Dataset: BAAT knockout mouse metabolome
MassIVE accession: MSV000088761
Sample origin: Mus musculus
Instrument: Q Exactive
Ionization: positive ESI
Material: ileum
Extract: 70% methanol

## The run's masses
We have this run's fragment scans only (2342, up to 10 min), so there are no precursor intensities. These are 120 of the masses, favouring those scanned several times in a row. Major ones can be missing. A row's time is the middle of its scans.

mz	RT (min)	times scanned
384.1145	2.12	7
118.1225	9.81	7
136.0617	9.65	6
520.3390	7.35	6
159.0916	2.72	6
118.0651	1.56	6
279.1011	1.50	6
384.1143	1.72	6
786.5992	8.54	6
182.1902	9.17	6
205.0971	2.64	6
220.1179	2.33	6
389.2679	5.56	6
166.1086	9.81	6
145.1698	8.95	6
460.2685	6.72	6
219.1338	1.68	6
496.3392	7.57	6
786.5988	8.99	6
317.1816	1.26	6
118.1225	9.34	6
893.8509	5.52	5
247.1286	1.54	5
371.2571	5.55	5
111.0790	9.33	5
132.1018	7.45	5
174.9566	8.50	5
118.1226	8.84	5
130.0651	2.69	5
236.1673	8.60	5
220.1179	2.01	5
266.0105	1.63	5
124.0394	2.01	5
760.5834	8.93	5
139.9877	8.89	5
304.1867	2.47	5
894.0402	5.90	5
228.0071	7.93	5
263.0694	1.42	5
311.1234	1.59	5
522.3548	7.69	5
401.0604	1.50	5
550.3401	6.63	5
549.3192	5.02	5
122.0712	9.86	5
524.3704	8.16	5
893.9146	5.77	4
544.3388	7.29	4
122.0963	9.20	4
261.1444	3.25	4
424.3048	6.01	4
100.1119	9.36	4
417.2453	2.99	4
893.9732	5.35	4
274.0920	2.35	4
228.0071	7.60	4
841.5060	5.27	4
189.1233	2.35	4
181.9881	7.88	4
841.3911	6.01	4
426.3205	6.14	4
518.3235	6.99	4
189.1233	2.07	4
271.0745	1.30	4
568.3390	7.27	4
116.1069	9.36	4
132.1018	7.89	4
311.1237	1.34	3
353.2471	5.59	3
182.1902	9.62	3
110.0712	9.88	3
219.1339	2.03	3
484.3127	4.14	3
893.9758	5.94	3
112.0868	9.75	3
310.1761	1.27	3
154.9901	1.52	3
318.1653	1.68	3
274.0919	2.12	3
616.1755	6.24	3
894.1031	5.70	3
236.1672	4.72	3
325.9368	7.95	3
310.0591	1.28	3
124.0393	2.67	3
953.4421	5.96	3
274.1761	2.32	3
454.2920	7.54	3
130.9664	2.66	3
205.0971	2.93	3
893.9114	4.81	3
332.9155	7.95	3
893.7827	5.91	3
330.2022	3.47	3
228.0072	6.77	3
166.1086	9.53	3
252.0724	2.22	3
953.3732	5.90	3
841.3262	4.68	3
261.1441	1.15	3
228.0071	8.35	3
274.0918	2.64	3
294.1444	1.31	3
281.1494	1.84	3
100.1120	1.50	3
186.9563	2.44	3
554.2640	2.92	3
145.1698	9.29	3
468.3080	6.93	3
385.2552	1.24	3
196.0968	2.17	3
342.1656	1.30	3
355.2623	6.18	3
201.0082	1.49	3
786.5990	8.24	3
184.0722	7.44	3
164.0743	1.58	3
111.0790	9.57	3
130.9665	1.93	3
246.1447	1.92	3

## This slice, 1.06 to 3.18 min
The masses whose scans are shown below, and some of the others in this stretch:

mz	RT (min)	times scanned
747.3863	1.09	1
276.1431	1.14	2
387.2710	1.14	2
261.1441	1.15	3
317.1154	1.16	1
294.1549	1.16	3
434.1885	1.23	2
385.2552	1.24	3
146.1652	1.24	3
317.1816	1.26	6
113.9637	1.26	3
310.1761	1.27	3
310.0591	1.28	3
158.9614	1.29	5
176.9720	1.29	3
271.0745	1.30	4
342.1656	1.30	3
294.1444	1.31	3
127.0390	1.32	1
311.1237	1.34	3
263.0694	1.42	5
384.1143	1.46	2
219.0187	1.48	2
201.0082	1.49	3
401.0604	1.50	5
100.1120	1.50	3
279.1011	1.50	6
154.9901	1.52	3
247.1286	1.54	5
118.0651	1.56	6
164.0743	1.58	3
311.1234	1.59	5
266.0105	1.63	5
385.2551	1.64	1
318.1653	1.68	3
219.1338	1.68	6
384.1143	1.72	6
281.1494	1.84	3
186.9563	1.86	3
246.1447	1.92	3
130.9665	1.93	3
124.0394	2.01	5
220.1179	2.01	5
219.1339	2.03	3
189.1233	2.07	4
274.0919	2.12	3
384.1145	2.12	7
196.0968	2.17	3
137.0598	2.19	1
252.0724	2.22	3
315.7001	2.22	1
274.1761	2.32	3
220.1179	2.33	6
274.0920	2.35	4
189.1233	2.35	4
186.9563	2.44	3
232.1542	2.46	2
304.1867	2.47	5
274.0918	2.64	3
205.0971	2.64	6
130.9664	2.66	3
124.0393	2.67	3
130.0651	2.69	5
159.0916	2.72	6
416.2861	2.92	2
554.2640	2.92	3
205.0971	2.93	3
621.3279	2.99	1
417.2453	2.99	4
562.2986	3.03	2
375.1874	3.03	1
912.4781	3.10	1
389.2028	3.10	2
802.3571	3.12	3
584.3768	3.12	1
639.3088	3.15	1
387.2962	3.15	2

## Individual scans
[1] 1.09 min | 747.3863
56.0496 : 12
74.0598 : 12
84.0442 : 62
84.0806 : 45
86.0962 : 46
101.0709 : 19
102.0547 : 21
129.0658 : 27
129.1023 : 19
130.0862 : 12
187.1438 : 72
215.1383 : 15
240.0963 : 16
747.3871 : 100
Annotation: Ion formula probably C31H55N8O13+. Estimated probability 0.59.
Candidates for C31H54N8O13 [M+H]+, with the chance of each: 23% CC(C)CC(NC(=O)C(CCC(=O)O)NC(=O)C(CCC(N)=O)NC(=O)C(CCCCN)NC(=O)C(N)C(C)O)C(=O)NC(CCC(=O)O)C(=O)O | 7% CC(C)CC(N)C(=O)NC(CCC(=O)O)C(=O)NC(C(=O)NC(CCC(N)=O)C(=O)NC(CCC(=O)O)C(=O)NC(CCCCN)C(=O)O)C(C)O | 6% CC(C)C(NC(=O)C(N)CCCCN)C(=O)NC(CCC(=O)O)C(=O)NC(CC(=O)O)C(=O)NC(CCC(=O)O)C(=O)NC(CCCCN)C(=O)O | 4% CC(NC(=O)C(N)CCC(=O)O)C(=O)NC(C(=O)NC(C(=O)NC(CCC(=O)O)C(=O)NC(C)C(=O)NC(CCCCN)C(=O)O)C(C)O)C(C)C | 60% something else
Peak formulas, by exact mass: 747.3871 C31H55N8O13+ precursor | 240.0963 C8H12N6O3+• | 215.1383 C10H19N2O3+ | 187.1438 C9H19N2O2+ | 130.0862 C6H12NO2+ | 129.1023 C6H13N2O+ | 129.0658 C5H9N2O2+ | 102.0547 C4H8NO2+ | 101.0709 C4H9N2O+ | 86.0962 C5H12N+ | 84.0806 C5H10N+ | 84.0442 C4H6NO+ | 74.0598 C3H8NO+ | 56.0496 C3H6N+

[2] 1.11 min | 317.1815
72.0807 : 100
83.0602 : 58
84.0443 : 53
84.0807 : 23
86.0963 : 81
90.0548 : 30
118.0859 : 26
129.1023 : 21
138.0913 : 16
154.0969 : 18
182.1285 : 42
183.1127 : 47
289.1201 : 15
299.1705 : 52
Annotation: Ion C13H25N4O5+, likely [M+H]+ of C13H24N4O5; structure open. This scan alone may not settle the call. Estimated probability 0.93.
Candidates for C13H24N4O5 [M+H]+, with the chance of each: 15% Gly-Leu-Gln, CC(C)CC(NC(=O)CN)C(=O)NC(CCC(N)=O)C(=O)O | 11% Gly-Ile-Gln, CCC(C)C(NC(=O)CN)C(=O)NC(CCC(N)=O)C(=O)O | 74% something else
Peak formulas, by exact mass: 299.1705 C13H23N4O4+ | 183.1127 C9H15N2O2+ | 182.1285 C9H16N3O+ | 154.0969 C7H12N3O+ | 138.0913 C8H12NO+ | 129.1023 C6H13N2O+ | 118.0859 C5H12NO2+ | 90.0548 C3H8NO2+ | 86.0963 C5H12N+ | 84.0807 C5H10N+ | 84.0443 C4H6NO+ | 83.0602 C4H7N2+ | 72.0807 C4H10N+

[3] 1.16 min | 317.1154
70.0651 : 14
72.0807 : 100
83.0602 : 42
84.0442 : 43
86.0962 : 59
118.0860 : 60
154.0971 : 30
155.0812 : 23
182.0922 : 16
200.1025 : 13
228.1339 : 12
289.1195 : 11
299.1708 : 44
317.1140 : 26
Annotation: Precursor loses CO to 289.1195. Low-mass fragments fit 155.0812 C7H11N2O2+, 118.0860 C5H12NO2+, 86.0962 C5H12N+, 84.0442 C4H6NO+, 83.0602 C4H7N2+, 72.0807 C4H10N+, 70.0651 C4H8N+. No confident formula. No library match.

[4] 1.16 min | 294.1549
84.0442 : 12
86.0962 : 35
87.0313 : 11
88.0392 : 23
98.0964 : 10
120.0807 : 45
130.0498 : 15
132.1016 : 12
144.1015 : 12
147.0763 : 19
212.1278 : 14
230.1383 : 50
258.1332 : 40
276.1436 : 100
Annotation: Ion C12H24NO7+, likely [M+H]+ of C12H23NO7; structure open. Estimated probability 0.90. Class: Carboxylic acids and derivatives.
Candidates for C12H23NO7 [M+H]+, with the chance of each: 7% CC(C)CC(NC(C=O)C(O)C(O)C(O)CO)C(=O)O | 6% CC(C)CC(NCC(=O)C(O)C(O)C(O)CO)C(=O)O | 87% something else
Peak formulas, by exact mass: 276.1436 C12H22NO6+ | 258.1332 C12H20NO5+ | 230.1383 C11H20NO4+ | 212.1278 C11H18NO3+ | 144.1015 C7H14NO2+ | 132.1016 C6H14NO2+ | 130.0498 C5H8NO3+ | 120.0807 C8H10N+ | 98.0964 C6H12N+ | 88.0392 C3H6NO2+ | 86.0962 C5H12N+ | 84.0442 C4H6NO+

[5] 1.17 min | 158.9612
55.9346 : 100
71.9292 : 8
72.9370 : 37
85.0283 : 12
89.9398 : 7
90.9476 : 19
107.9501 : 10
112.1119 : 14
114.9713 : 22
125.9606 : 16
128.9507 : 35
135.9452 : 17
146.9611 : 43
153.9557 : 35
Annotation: Likely inorganic or metal-containing ion. Estimated probability 0.80.

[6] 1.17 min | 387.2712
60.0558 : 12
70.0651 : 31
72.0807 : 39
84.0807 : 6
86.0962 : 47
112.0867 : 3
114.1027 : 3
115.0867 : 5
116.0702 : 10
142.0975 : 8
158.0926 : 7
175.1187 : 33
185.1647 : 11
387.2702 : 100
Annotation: [M+H]+ of C17H34N6O4; a weak lead is VIR, CCC(C)C(NC(=O)C(N)C(C)C)C(=O)NC(CCCN=C(N)N)C(=O)O or something close to it. Estimated probability 0.52. Class: Polypeptides.
Candidates for C17H34N6O4 [M+H]+, with the chance of each: 18% VIR, CCC(C)C(NC(=O)C(N)C(C)C)C(=O)NC(CCCN=C(N)N)C(=O)O | 10% valylleucylarginine, CC(C)CC(NC(=O)C(N)C(C)C)C(=O)NC(CCCN=C(N)N)C(=O)O | 72% something else
Peak formulas, by exact mass: 387.2702 C17H35N6O4+ precursor | 185.1647 C10H21N2O+ | 175.1187 C6H15N4O2+ | 158.0926 C6H12N3O2+ | 142.0975 C6H12N3O+ | 116.0702 C5H10NO2+ | 115.0867 C5H11N2O+ | 114.1027 C5H12N3+ | 112.0867 C5H10N3+ | 86.0962 C5H12N+ | 84.0807 C5H10N+ | 72.0807 C4H10N+ | 70.0651 C4H8N+

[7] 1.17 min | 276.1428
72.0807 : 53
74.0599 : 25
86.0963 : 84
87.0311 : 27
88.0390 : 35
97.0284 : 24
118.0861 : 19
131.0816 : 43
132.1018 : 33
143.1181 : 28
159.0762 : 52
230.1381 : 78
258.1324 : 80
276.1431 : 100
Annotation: Ion formula probably C12H22NO6+. This scan alone may not settle the call. Estimated probability 0.85.
Peak formulas, by exact mass: 276.1431 C12H22NO6+ precursor | 258.1324 C12H20NO5+ | 230.1381 C11H20NO4+ | 132.1018 C6H14NO2+ | 118.0861 C5H12NO2+ | 97.0284 C5H5O2+ | 88.0390 C3H6NO2+ | 86.0963 C5H12N+ | 74.0599 C3H8NO+ | 72.0807 C4H10N+

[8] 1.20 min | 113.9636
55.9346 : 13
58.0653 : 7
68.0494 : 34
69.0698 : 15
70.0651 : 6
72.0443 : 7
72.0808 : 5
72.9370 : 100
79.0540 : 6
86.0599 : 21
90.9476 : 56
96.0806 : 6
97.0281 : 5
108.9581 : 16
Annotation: Probably not a sample metabolite as such: iron adduct ion, FeC2H4NO+. Estimated probability 0.97.

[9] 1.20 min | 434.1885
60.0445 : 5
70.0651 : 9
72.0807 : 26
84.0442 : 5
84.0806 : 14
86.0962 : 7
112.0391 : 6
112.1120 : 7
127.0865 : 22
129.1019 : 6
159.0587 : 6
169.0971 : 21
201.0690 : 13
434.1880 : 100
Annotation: Ion C16H28N5O9+, likely [M+H]+ of C16H27N5O9; structure open. This scan alone may not settle the call. Estimated probability 0.81.
Candidates for C16H27N5O9 [M+H]+, with the chance of each: 17% CC(C)C(NC(=O)CNC(=O)C(CC(=O)O)NC(=O)CNC(=O)C(N)CO)C(=O)O (in silico) | 83% something else
Peak formulas, by exact mass: 434.1880 C16H28N5O9+ precursor | 169.0971 C8H13N2O2+ | 129.1019 C6H13N2O+ | 127.0865 C6H11N2O+ | 112.1120 C7H14N+ | 112.0391 C5H6NO2+ | 86.0962 C5H12N+ | 84.0806 C5H10N+ | 84.0442 C4H6NO+ | 72.0807 C4H10N+ | 70.0651 C4H8N+ | 60.0445 C2H6NO+

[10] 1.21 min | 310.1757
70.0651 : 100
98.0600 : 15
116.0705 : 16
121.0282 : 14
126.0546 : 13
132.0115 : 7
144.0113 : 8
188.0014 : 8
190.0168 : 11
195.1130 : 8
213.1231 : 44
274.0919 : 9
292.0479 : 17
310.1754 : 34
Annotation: Likely Pro-Pro-Pro, O=C(O)C1CCCN1C(=O)C1CCCN1C(=O)C1CCCN1 or a close isomer (C15H23N3O4, [M+H]+). Estimated probability 0.73. Class: Polypeptides.
Peak formulas, by exact mass: 310.1754 C15H24N3O4+ precursor | 213.1231 C10H17N2O3+ | 195.1130 C10H15N2O2+ | 126.0546 C6H8NO2+ | 121.0282 C7H5O2+ | 116.0705 C5H10NO2+ | 98.0600 C5H8NO+ | 70.0651 C4H8N+

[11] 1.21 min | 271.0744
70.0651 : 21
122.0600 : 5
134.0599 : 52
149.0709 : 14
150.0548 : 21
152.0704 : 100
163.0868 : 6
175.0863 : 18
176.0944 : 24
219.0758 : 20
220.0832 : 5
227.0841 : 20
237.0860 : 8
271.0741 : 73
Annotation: [M+H]+ of C11H14N2O4S; best candidate, uncertain: Cc1ncc(CO)c(C2NC(C(=O)O)CS2)c1O. Estimated probability 0.56. Class: Carboxylic acids and derivatives.
Candidates for C11H14N2O4S [M+H]+, with the chance of each: 56% Cc1ncc(CO)c(C2NC(C(=O)O)CS2)c1O | 7% Cc1ncc(CO)c(C=NC(CS)C(=O)O)c1O (in silico) | 37% something else
Peak formulas, by exact mass: 271.0741 C11H15N2O4S+ precursor | 237.0860 C11H13N2O4+ | 227.0841 C10H15N2O2S+ | 219.0758 C11H11N2O3+ | 176.0944 C10H12N2O+• | 175.0863 C10H11N2O+ | 163.0868 C9H11N2O+ | 152.0704 C8H10NO2+ | 150.0548 C8H8NO2+ | 149.0709 C8H9N2O+ | 134.0599 C8H8NO+ | 122.0600 C7H8NO+ | 70.0651 C4H8N+

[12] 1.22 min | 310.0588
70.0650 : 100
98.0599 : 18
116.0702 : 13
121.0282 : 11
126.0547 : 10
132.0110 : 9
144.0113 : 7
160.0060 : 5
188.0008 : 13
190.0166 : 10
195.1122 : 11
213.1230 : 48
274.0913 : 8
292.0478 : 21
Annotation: Ion C10H16NO8S+, likely [M+H]+ of C10H15NO8S; structure open. This scan alone may not settle the call. Estimated probability 0.87.
Peak formulas, by exact mass: 292.0478 C10H14NO7S+ | 190.0166 C6H8NO4S+ | 188.0008 C6H6NO4S+ | 160.0060 C5H6NO3S+ | 144.0113 C5H6NO2S+ | 132.0110 C4H6NO2S+ | 126.0547 C6H8NO2+ | 121.0282 C7H5O2+ | 116.0702 C5H10NO2+ | 98.0599 C5H8NO+ | 70.0650 C4H8N+

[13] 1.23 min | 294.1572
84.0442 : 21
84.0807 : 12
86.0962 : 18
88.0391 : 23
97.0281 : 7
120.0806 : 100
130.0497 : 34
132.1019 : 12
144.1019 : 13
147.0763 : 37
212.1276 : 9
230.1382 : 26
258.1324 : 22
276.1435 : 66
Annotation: Low-mass fragments fit 147.0763 C5H11N2O3+, 144.1019 C7H14NO2+, 132.1019 C6H14NO2+, 130.0497 C5H8NO3+, 120.0806 C8H10N+, 88.0391 C3H6NO2+, 86.0962 C5H12N+, 84.0807 C5H10N+, 84.0442 C4H6NO+. No confident formula. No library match.

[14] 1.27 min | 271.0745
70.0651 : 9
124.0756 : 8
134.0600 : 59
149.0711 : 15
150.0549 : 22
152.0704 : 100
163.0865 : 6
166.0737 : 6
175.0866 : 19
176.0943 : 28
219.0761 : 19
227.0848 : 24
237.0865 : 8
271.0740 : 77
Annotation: [M+H]+ of C11H14N2O4S; best candidate, uncertain: Cc1ncc(CO)c(C2NC(C(=O)O)CS2)c1O. Estimated probability 0.56. Class: Carboxylic acids and derivatives.
Candidates for C11H14N2O4S [M+H]+, with the chance of each: 56% Cc1ncc(CO)c(C2NC(C(=O)O)CS2)c1O | 7% Cc1ncc(CO)c(C=NC(CS)C(=O)O)c1O (in silico) | 37% something else
Peak formulas, by exact mass: 271.0740 C11H15N2O4S+ precursor | 237.0865 C11H13N2O4+ | 227.0848 C10H15N2O2S+ | 219.0761 C11H11N2O3+ | 176.0943 C10H12N2O+• | 175.0866 C10H11N2O+ | 163.0865 C9H11N2O+ | 152.0704 C8H10NO2+ | 150.0549 C8H8NO2+ | 149.0711 C8H9N2O+ | 134.0600 C8H8NO+ | 124.0756 C7H10NO+ | 70.0651 C4H8N+

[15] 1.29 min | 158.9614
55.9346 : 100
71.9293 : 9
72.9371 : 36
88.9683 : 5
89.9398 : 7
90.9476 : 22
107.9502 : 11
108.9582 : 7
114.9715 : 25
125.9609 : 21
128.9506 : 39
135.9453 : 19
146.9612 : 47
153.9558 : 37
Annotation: Likely salt cluster ion. Estimated probability 0.80.

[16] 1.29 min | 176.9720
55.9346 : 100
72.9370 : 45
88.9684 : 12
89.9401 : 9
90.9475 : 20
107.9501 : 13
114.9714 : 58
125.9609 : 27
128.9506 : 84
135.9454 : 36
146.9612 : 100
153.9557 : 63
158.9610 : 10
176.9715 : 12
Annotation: Likely inorganic or metal-containing ion. Estimated probability 0.80.

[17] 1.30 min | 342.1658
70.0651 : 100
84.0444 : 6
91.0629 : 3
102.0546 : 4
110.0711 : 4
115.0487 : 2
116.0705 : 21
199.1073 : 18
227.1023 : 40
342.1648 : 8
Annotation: Likely Pro-Glu-Pro, O=C(O)CCC(NC(=O)C1CCCN1)C(=O)N1CCCC1C(=O)O or a close isomer (C15H23N3O6, [M+H]+). Estimated probability 0.72. Class: Polypeptides.
Peak formulas, by exact mass: 342.1648 C15H24N3O6+ precursor | 227.1023 C10H15N2O4+ | 199.1073 C9H15N2O3+ | 116.0705 C5H10NO2+ | 110.0711 C5H8N3+ | 84.0444 C4H6NO+ | 70.0651 C4H8N+

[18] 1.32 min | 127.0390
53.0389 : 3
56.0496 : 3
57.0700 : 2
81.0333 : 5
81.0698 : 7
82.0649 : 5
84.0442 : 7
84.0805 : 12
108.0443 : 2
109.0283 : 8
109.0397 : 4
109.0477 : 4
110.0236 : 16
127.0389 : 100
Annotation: Precursor loses H2O to 109.0283, CH2O2 to 81.0333, C2H2O3 to 53.0389. Low-mass fragments fit 109.0283 C6H5O2+, 81.0333 C5H5O+, 53.0389 C4H5+. No confident formula. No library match.

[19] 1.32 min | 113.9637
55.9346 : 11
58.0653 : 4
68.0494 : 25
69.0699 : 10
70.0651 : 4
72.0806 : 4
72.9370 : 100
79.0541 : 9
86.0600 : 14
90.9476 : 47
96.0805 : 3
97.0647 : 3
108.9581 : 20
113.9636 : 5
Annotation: Probably not a sample metabolite as such: iron adduct ion, FeC2H4NO+. Estimated probability 0.97.

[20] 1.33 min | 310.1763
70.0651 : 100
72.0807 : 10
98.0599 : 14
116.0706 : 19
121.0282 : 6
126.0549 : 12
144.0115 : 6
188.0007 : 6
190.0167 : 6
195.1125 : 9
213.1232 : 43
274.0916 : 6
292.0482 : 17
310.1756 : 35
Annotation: Likely Pro-Pro-Pro, O=C(O)C1CCCN1C(=O)C1CCCN1C(=O)C1CCCN1 or a close isomer (C15H23N3O4, [M+H]+). Estimated probability 0.75. Class: Polypeptides.
Peak formulas, by exact mass: 310.1756 C15H24N3O4+ precursor | 213.1232 C10H17N2O3+ | 195.1125 C10H15N2O2+ | 126.0549 C6H8NO2+ | 121.0282 C7H5O2+ | 116.0706 C5H10NO2+ | 98.0599 C5H8NO+ | 72.0807 C4H10N+ | 70.0651 C4H8N+

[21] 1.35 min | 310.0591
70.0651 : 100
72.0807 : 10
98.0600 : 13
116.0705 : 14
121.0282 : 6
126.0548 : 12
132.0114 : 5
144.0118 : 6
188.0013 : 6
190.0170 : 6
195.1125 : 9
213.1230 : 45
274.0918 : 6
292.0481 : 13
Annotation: Ion C10H16NO8S+, likely [M+H]+ of C10H15NO8S; structure open. This scan alone may not settle the call. Estimated probability 0.85.
Peak formulas, by exact mass: 292.0481 C10H14NO7S+ | 190.0170 C6H8NO4S+ | 188.0013 C6H6NO4S+ | 144.0118 C5H6NO2S+ | 132.0114 C4H6NO2S+ | 126.0548 C6H8NO2+ | 121.0282 C7H5O2+ | 116.0705 C5H10NO2+ | 98.0600 C5H8NO+ | 72.0807 C4H10N+ | 70.0651 C4H8N+

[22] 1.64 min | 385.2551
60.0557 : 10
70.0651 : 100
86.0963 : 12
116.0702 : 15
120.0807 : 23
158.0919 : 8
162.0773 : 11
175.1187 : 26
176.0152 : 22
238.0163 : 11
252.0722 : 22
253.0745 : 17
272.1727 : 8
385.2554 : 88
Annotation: Ion C17H33N6O4+, likely [M+H]+ of C17H32N6O4; structure open. Estimated probability 0.98.
Candidates for C17H32N6O4 [M+H]+, with the chance of each: 11% leucylprolylarginine, CC(C)CC(N)C(=O)N1CCCC1C(=O)NC(CCCN=C(N)N)C(=O)O | 5% Ile-Pro-Arg, CCC(C)C(N)C(=O)N1CCCC1C(=O)NC(CCCN=C(N)N)C(=O)O | 84% something else
Peak formulas, by exact mass: 385.2554 C17H33N6O4+ precursor | 175.1187 C6H15N4O2+ | 162.0773 C7H8N5+ | 158.0919 C6H12N3O2+ | 120.0807 C8H10N+ | 116.0702 C5H10NO2+ | 86.0963 C5H12N+ | 70.0651 C4H8N+

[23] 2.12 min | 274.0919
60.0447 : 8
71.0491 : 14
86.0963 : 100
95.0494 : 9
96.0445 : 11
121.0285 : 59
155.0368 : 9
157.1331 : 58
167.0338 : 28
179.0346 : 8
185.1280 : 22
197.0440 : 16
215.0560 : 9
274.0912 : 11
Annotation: Likely 5-N-Acetyl-2-deoxy-2,3-didehydro-neuraminic acid, CC(=O)NC1C(O)C=C(C(=O)O)OC1C(O)C(O)CO (C11H17NO8, [M+H-H2O]+). Estimated probability 0.71.
Candidates for C11H17NO8 [M+H-H2O]+, with the chance of each: 71% 5-N-Acetyl-2-deoxy-2,3-didehydro-neuraminic acid, CC(=O)NC1C(O)C=C(C(=O)O)OC1C(O)C(O)CO | 29% something else
Peak formulas, by exact mass: 274.0912 C11H16NO7+ precursor | 197.0440 C9H9O5+ | 179.0346 C9H7O4+ | 167.0338 C8H7O4+ | 121.0285 C7H5O2+ | 96.0445 C5H6NO+ | 95.0494 C6H7O+ | 86.0963 C5H12N+ | 71.0491 C4H7O+ | 60.0447 C2H6NO+

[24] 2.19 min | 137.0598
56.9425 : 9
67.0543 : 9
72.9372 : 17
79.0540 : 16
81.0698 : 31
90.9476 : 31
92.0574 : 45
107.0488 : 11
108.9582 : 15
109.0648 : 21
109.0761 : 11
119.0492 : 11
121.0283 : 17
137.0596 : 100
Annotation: The ion is C8H9O2+. May be an in-source fragment.

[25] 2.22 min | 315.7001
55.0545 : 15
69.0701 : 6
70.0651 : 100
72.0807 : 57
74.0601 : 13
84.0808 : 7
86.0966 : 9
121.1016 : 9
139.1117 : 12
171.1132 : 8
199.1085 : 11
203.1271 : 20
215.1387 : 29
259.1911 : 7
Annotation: Low-mass fragments fit 86.0966 C5H12N+, 84.0808 C5H10N+, 74.0601 C3H8NO+, 72.0807 C4H10N+, 70.0651 C4H8N+, 69.0701 C5H9+, 55.0545 C4H7+. No confident formula. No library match.

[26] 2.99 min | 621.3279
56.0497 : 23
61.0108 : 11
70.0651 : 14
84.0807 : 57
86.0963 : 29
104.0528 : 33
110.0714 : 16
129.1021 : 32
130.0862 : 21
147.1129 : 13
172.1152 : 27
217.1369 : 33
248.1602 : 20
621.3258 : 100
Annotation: Low-mass fragments fit 147.1129 C6H15N2O2+, 130.0862 C6H12NO2+, 129.1021 C6H13N2O+, 110.0714 C5H8N3+, 86.0963 C5H12N+, 84.0807 C5H10N+, 70.0651 C4H8N+, 56.0497 C3H6N+. No confident formula. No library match.

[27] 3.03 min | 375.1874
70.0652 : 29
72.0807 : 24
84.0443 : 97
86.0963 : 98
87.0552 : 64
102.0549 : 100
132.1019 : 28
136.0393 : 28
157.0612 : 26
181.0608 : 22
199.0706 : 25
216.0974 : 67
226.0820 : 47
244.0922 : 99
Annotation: [M+H]+ of C15H26N4O7; a weak lead is Asn-Glu-Ile, CCC(C)C(NC(=O)C(CCC(=O)O)NC(=O)C(N)CC(N)=O)C(=O)O or something close to it. Estimated probability 0.52. Class: Polypeptides.
Candidates for C15H26N4O7 [M+H]+, with the chance of each: 34% Asn-Glu-Ile, CCC(C)C(NC(=O)C(CCC(=O)O)NC(=O)C(N)CC(N)=O)C(=O)O | 3% Asn-Glu-Leu, CC(C)CC(NC(=O)C(CCC(=O)O)NC(=O)C(N)CC(N)=O)C(=O)O | 63% something else
Peak formulas, by exact mass: 244.0922 C9H14N3O5+ | 226.0820 C9H12N3O4+ | 216.0974 C8H14N3O4+ | 199.0706 C8H11N2O4+ | 181.0608 C8H9N2O3+ | 157.0612 C6H9N2O3+ | 136.0393 C7H6NO2+ | 132.1019 C6H14NO2+ | 102.0549 C4H8NO2+ | 87.0552 C3H7N2O+ | 86.0963 C5H12N+ | 84.0443 C4H6NO+ | 72.0807 C4H10N+ | 70.0652 C4H8N+

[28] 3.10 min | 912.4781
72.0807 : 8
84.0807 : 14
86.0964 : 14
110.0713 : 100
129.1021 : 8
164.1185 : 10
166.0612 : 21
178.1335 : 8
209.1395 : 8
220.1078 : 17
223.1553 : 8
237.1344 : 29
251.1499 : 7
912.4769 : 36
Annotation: Ion formula probably C39H66N11O14+. Estimated probability 0.53.
Peak formulas, by exact mass: 912.4769 C39H66N11O14+ precursor | 251.1499 C12H19N4O2+ | 237.1344 C11H17N4O2+ | 223.1553 C11H19N4O+ | 220.1078 C11H14N3O2+ | 209.1395 C10H17N4O+ | 178.1335 C10H16N3+ | 166.0612 C7H8N3O2+ | 164.1185 C9H14N3+ | 129.1021 C6H13N2O+ | 110.0713 C5H8N3+ | 86.0964 C5H12N+ | 84.0807 C5H10N+ | 72.0807 C4H10N+

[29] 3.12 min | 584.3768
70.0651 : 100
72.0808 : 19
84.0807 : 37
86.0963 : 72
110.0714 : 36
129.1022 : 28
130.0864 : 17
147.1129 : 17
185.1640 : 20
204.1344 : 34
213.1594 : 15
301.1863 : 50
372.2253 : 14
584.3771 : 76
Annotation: Ion C27H50N7O7+, likely [M+H]+ of C27H49N7O7; structure open. Estimated probability 0.72. Class: Polypeptides.
Peak formulas, by exact mass: 584.3771 C27H50N7O7+ precursor | 372.2253 C18H32N2O6+• | 301.1863 C13H25N4O4+ | 213.1594 C11H21N2O2+ | 204.1344 C8H18N3O3+ | 185.1640 C10H21N2O+ | 147.1129 C6H15N2O2+ | 130.0864 C6H12NO2+ | 129.1022 C6H13N2O+ | 110.0714 C5H8N3+ | 86.0963 C5H12N+ | 84.0807 C5H10N+ | 72.0808 C4H10N+ | 70.0651 C4H8N+

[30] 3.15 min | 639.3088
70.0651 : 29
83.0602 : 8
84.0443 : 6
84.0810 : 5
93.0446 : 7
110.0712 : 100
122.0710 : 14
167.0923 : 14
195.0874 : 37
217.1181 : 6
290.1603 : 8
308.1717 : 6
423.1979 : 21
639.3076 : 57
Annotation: Low-mass fragments fit 167.0923 C7H11N4O+, 122.0710 C6H8N3+, 110.0712 C5H8N3+, 93.0446 C5H5N2+, 84.0810 C5H10N+, 84.0443 C4H6NO+, 83.0602 C4H7N2+, 70.0651 C4H8N+. No confident formula. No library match.

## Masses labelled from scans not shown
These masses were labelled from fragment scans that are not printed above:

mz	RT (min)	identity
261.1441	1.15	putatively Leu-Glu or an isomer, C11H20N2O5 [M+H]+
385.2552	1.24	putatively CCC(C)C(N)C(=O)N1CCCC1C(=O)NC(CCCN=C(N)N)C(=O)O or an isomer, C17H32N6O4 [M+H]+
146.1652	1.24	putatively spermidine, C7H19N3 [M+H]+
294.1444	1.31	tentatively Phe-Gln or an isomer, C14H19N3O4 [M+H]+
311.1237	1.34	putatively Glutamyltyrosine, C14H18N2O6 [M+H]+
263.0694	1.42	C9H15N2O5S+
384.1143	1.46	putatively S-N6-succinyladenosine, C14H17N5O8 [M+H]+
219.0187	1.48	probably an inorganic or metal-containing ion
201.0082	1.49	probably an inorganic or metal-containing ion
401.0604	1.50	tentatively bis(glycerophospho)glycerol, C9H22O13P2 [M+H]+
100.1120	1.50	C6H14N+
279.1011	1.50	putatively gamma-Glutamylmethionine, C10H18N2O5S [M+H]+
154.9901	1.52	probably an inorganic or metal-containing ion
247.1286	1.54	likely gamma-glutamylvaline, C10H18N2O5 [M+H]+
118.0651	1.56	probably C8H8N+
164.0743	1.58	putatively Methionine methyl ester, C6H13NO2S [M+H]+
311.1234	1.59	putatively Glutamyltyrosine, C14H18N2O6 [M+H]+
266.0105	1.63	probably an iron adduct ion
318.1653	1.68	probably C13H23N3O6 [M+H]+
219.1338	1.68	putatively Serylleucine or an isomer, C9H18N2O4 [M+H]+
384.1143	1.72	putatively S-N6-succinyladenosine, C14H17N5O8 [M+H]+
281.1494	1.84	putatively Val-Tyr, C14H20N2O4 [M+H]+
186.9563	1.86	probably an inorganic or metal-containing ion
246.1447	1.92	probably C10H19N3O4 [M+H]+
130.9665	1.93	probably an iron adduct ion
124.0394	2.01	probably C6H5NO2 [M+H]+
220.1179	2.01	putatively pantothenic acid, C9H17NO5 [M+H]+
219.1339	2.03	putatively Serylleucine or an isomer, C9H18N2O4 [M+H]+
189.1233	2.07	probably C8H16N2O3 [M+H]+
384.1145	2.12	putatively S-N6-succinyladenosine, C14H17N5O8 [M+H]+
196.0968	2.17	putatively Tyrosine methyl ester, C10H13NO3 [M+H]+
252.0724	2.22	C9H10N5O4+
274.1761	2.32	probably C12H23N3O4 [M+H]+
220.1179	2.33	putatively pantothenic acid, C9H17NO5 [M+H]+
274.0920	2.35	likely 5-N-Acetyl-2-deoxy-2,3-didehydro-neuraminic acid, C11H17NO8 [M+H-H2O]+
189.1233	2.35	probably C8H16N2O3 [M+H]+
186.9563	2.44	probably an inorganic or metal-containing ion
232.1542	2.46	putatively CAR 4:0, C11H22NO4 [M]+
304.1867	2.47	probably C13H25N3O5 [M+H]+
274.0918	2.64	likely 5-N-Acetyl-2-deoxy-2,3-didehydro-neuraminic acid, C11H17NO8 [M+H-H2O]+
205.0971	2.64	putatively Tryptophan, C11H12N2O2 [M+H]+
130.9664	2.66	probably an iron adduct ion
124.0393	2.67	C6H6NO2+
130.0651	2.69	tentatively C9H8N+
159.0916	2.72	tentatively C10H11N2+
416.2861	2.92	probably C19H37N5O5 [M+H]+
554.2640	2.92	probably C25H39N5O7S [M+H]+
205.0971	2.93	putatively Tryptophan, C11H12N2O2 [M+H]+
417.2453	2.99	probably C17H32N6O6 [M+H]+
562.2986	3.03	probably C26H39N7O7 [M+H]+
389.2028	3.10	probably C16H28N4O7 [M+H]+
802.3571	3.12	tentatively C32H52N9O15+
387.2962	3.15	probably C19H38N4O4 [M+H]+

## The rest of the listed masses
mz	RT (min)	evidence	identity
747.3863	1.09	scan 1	tentatively C31H55N8O13+
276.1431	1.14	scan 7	tentatively C12H22NO6+
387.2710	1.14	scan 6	tentatively VIR or an isomer, C17H34N6O4 [M+H]+
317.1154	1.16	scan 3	not assigned
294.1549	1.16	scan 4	probably C12H23NO7 [M+H]+
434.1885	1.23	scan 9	probably C16H27N5O9 [M+H]+
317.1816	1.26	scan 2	probably C13H24N4O5 [M+H]+
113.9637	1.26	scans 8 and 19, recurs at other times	probably an iron adduct ion (perhaps background, or a peak's tail)
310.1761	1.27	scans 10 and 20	likely Pro-Pro-Pro or an isomer, C15H23N3O4 [M+H]+
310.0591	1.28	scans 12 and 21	probably C10H15NO8S [M+H]+
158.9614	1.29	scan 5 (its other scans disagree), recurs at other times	probably an inorganic or metal-containing ion (perhaps background, or a peak's tail)
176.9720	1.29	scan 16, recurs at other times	probably an inorganic or metal-containing ion (perhaps background, or a peak's tail)
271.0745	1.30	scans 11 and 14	tentatively Cc1ncc(CO)c(C2NC(C(=O)O)CS2)c1O, C11H14N2O4S [M+H]+
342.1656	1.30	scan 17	likely Pro-Glu-Pro or an isomer, C15H23N3O6 [M+H]+
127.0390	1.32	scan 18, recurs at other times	not assigned (perhaps background, or a peak's tail)
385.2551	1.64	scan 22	probably C17H32N6O4 [M+H]+
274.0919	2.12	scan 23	likely 5-N-Acetyl-2-deoxy-2,3-didehydro-neuraminic acid, C11H17NO8 [M+H-H2O]+
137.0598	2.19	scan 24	probably C8H9O2+
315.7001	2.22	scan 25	not assigned
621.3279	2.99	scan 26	not assigned
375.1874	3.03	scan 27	tentatively Asn-Glu-Ile or an isomer, C15H26N4O7 [M+H]+
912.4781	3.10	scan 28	tentatively C39H66N11O14+
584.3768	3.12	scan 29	probably C27H49N7O7 [M+H]+
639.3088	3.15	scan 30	not assigned